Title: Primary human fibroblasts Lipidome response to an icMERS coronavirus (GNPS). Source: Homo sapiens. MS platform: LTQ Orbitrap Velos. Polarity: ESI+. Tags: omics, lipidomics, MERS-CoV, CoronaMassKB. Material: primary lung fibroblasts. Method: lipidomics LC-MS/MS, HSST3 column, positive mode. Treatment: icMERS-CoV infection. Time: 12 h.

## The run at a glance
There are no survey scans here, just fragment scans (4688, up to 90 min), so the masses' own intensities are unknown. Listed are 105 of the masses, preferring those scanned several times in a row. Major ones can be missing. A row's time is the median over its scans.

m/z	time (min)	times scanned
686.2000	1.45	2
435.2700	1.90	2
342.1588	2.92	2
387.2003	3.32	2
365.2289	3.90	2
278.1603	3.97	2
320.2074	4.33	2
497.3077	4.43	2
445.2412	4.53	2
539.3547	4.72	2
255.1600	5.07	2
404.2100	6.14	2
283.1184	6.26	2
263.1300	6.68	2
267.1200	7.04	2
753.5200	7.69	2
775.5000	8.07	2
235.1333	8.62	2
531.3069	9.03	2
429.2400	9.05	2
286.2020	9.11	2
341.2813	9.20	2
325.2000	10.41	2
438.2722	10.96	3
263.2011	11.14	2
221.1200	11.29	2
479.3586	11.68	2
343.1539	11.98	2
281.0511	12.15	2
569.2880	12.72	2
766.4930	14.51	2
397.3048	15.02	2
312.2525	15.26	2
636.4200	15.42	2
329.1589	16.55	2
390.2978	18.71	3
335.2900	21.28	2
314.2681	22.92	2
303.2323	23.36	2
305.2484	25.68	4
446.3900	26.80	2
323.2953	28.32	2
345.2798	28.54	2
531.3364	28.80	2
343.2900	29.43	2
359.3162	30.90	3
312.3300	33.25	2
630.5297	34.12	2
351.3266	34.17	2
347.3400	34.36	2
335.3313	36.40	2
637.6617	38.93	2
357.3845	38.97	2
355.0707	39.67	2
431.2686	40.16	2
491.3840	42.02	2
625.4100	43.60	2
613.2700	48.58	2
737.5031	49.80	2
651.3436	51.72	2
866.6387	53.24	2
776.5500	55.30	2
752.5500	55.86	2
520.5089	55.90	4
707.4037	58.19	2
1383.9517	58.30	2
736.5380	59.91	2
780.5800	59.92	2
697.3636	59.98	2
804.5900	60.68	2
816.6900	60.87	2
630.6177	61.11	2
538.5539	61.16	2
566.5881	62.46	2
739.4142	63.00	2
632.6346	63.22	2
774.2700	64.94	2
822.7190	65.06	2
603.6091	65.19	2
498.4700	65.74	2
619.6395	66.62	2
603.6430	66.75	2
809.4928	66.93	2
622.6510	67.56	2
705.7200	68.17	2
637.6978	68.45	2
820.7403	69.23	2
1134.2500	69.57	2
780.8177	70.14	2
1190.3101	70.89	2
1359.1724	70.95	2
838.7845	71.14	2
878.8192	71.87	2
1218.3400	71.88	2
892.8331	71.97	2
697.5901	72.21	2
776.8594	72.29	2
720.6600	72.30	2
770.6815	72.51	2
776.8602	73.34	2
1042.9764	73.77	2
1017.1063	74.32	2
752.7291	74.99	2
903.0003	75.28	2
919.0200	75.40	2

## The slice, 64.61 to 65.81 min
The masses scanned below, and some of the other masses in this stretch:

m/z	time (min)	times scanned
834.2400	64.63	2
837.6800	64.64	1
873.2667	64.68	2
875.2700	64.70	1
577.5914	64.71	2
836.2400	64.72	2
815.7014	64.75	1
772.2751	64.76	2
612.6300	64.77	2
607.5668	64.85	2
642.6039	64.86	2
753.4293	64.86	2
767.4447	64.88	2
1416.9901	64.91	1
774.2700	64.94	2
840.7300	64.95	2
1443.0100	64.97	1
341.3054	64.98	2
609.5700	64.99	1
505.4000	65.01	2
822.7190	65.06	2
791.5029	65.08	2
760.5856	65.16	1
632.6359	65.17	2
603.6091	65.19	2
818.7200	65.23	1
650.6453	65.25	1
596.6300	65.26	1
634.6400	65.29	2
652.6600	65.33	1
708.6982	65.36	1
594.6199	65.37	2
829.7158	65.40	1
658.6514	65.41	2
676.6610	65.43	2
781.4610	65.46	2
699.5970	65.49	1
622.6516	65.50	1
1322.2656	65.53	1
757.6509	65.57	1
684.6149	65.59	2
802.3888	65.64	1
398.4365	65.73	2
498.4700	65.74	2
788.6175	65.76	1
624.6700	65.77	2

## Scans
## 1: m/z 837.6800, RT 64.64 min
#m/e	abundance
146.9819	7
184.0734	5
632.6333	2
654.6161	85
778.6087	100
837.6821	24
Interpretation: Probably SM 42:1;O2, C47H95N2O6P, as [M+Na]+.
Annotated peaks: 146.9819: C2H5NaO4P+; 778.6087: C44H86NNaO6P+; 837.6821: precursor

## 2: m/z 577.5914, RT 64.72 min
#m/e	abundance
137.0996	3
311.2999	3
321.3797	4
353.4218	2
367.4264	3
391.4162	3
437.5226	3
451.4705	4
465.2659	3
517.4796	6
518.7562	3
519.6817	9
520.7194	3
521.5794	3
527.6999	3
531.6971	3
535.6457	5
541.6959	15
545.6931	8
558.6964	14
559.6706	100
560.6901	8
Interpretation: Tentative composition C39H77O2+. This scan alone may not settle the call.

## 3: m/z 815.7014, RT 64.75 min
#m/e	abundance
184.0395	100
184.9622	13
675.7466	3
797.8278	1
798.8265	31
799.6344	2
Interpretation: Tentative composition C47H96N2O6P+.

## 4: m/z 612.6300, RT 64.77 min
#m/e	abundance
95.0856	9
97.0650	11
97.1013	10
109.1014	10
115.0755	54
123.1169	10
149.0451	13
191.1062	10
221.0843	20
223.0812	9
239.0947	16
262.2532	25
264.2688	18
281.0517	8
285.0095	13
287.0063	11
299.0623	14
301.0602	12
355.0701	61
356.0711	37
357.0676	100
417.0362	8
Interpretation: Fragments with one fitting formula: 109.1014 C8H13+, 97.1013 C7H13+.

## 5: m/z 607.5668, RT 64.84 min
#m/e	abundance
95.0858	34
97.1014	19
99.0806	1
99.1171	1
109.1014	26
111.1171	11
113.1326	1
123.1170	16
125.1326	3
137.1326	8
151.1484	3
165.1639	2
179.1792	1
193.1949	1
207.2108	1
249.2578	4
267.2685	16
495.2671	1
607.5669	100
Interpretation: Composition C39H75O4+; not identified further. Likely class: Glycerolipids.
Annotated peaks: 95.0858: C7H11+; 97.1014: C7H13+; 109.1014: C8H13+; 111.1171: C8H15+; 123.1170: C9H15+; 125.1326: C9H17+; 137.1326: C10H17+; 151.1484: C11H19+; 165.1639: C12H21+; 249.2578: C18H33+; 267.2685: C18H35O+; 607.5669: precursor

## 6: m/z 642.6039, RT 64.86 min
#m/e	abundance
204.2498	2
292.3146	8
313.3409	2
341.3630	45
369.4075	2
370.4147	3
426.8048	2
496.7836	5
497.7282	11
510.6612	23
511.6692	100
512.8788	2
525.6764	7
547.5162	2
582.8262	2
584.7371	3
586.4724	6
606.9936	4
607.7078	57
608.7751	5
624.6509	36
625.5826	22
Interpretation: Tentative composition C39H80NO5+. Some main peaks are unassigned, so the spectrum may be mixed.

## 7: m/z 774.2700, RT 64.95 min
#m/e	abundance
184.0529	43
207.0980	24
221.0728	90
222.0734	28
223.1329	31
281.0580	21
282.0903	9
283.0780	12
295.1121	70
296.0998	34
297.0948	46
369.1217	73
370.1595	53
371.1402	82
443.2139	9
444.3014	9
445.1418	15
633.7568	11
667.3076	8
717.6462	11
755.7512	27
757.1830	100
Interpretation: Reads as siloxane background ion. This scan alone may not settle the call.

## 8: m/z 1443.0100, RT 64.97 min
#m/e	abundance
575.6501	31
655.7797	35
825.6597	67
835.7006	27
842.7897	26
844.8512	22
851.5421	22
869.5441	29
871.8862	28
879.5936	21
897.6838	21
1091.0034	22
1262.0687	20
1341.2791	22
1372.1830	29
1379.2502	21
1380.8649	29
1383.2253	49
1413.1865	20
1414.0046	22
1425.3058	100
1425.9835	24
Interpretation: Tentative composition C79H146NO17P2+. This scan alone may not settle the call. Some main peaks are unassigned, so the spectrum may be mixed.

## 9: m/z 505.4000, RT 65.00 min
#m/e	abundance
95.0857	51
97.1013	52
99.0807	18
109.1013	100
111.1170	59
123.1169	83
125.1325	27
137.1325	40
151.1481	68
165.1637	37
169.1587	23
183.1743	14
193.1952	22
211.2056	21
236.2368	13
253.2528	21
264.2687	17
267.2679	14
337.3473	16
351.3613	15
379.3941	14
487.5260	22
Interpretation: Formula candidates: C30H53N2O4+, score 0.25. Fragments with one fitting formula: 125.1325 C9H17+, 111.1170 C8H15+, 97.1013 C7H13+, 95.0857 C7H11+.

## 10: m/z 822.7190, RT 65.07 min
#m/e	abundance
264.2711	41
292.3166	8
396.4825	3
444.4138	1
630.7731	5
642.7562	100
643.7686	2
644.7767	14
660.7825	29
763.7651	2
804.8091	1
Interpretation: Composition C50H96NO7+; not identified further. This scan alone may not settle the call. Some main peaks are unassigned, so the spectrum may be mixed.

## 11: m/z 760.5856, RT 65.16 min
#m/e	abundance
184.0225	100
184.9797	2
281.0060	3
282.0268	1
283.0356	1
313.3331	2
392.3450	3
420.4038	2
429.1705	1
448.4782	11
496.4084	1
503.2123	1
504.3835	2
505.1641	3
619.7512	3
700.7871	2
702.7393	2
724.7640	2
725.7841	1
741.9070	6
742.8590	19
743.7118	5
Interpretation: Tentative composition C42H83NO8P+.

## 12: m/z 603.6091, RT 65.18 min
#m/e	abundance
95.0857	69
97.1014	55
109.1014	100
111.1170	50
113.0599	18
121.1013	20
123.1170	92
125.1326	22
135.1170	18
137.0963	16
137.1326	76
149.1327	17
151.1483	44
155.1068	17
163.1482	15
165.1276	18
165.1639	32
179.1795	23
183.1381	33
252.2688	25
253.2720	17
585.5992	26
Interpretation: Formula candidates: C41H79O2+, score 0.86. Under C41H79O2+: assigned product ions: 585.5992 C41H77O+, 183.1381 C11H19O2+, 179.1795 C13H23+, 165.1639 C12H21+, 165.1276 C11H17O+, 163.1482 C12H19+, 155.1068 C9H15O2+, 151.1483 C11H19+, 149.1327 C11H17+, 137.1326 C10H17+, 137.0963 C9H13O+, 135.1170 C10H15+, 125.1326 C9H17+, 123.1170 C9H15+, 121.1013 C9H13+, 113.0599 C6H9O2+, 111.1170 C8H15+, 109.1014 C8H13+, 97.1014 C7H13+, 95.0857 C7H11+. Neutral losses: H2O to 585.5992.

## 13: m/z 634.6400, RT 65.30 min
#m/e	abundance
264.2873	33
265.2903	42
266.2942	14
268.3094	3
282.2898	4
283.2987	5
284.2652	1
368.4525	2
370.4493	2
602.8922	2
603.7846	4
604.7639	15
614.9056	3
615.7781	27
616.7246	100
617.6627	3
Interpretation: Tentative composition C42H82NO2+. The selected precursor is its M+2 isotope peak.

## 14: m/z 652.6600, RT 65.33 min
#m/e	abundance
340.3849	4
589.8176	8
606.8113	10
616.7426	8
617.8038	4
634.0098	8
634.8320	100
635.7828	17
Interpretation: Reads as inorganic or metal-containing ion.

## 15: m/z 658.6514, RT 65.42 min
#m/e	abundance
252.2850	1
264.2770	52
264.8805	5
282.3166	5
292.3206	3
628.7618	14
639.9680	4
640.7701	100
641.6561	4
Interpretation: Composition C44H84NO2+; not identified further. This scan alone may not settle the call. Some main peaks are unassigned, so the spectrum may be mixed.

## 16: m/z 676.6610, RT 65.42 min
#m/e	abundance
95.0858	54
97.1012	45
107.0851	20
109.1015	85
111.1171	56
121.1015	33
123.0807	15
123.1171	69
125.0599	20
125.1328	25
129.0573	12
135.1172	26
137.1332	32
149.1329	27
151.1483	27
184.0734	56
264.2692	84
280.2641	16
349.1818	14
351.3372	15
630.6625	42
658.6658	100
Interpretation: Fragments with one fitting formula: 151.1483 C11H19+, 149.1329 C11H17+, 137.1332 C10H17+, 135.1172 C10H15+, 125.1328 C9H17+, 123.1171 C9H15+, 121.1015 C9H13+, 111.1171 C8H15+, 109.1015 C8H13+, 97.1012 C7H13+, 95.0858 C7H11+.

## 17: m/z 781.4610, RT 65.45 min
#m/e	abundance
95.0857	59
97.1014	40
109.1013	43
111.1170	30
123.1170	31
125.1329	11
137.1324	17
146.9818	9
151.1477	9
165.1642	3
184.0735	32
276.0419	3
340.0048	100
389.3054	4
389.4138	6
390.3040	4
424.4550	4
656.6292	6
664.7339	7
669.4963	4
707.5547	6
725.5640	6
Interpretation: Fragments with one fitting formula: 125.1329 C9H17+, 123.1170 C9H15+, 111.1170 C8H15+, 109.1013 C8H13+, 97.1014 C7H13+, 95.0857 C7H11+.

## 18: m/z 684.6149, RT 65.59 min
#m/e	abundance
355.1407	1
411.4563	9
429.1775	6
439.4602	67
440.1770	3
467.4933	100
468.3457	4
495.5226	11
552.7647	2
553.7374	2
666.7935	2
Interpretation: Composition C41H82NO6+; not identified further. This scan alone may not settle the call.

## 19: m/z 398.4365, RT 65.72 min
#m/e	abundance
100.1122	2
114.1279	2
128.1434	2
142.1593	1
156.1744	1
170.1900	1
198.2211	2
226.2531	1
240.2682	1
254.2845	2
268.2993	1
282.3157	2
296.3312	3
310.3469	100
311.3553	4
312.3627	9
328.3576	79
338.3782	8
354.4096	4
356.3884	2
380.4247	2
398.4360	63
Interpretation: Tentative composition C26H56NO+. This scan alone may not settle the call.
Annotated peaks: 310.3469: C21H44N+; 312.3627: C21H46N+; 328.3576: C21H46NO+; 338.3782: C23H48N+; 398.4360: precursor

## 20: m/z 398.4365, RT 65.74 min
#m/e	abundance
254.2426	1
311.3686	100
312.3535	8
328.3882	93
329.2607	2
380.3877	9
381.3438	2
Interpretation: Tentative composition C26H56NO+.
Annotated peaks: 311.3686: C22H47+

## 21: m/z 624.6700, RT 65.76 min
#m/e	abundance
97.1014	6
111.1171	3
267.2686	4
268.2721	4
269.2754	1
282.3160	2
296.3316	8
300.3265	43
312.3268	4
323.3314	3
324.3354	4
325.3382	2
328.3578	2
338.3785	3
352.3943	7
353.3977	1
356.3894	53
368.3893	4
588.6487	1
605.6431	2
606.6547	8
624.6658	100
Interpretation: Formula candidates: C41H86NO2+, score 0.20. Fragments with one fitting formula: 111.1171 C8H15+, 97.1014 C7H13+.

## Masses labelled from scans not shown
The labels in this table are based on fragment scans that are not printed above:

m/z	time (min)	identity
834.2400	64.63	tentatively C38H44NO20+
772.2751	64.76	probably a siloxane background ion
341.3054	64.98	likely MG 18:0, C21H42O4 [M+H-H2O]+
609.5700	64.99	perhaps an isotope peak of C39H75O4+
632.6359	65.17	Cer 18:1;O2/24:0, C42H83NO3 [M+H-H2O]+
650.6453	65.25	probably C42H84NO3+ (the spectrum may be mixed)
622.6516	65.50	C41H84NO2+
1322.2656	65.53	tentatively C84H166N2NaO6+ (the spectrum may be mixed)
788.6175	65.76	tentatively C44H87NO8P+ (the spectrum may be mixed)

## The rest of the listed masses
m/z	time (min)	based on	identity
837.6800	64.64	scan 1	likely SM 42:1;O2, C47H95N2O6P [M+Na]+
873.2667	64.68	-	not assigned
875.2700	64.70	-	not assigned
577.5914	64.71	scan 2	tentatively C39H77O2+
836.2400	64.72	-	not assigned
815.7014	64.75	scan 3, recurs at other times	tentatively C47H96N2O6P+ (perhaps background, or a peak's tail)
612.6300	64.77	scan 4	not assigned
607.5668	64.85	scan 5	C39H75O4+
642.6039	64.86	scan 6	tentatively C39H80NO5+ (the spectrum may be mixed)
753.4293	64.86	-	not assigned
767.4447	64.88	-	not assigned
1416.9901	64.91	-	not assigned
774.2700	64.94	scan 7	probably a siloxane background ion
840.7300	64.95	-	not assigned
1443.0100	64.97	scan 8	tentatively C79H146NO17P2+ (the spectrum may be mixed)
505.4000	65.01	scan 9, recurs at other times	not assigned (perhaps background, or a peak's tail)
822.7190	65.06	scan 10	probably C50H96NO7+ (the spectrum may be mixed)
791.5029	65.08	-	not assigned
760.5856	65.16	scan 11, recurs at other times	tentatively C42H83NO8P+ (perhaps background, or a peak's tail)
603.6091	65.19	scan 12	not assigned
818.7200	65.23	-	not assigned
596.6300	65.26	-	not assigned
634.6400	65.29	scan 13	perhaps an isotope peak of C42H82NO2+
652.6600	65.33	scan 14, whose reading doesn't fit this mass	not assigned
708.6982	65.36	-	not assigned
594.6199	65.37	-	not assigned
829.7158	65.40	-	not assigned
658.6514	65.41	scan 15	probably C44H84NO2+ (the spectrum may be mixed)
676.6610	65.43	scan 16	not assigned
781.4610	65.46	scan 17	not assigned
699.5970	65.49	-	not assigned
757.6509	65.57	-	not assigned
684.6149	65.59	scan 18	probably C41H82NO6+
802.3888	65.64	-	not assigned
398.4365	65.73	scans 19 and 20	tentatively C26H56NO+
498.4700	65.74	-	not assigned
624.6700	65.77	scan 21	not assigned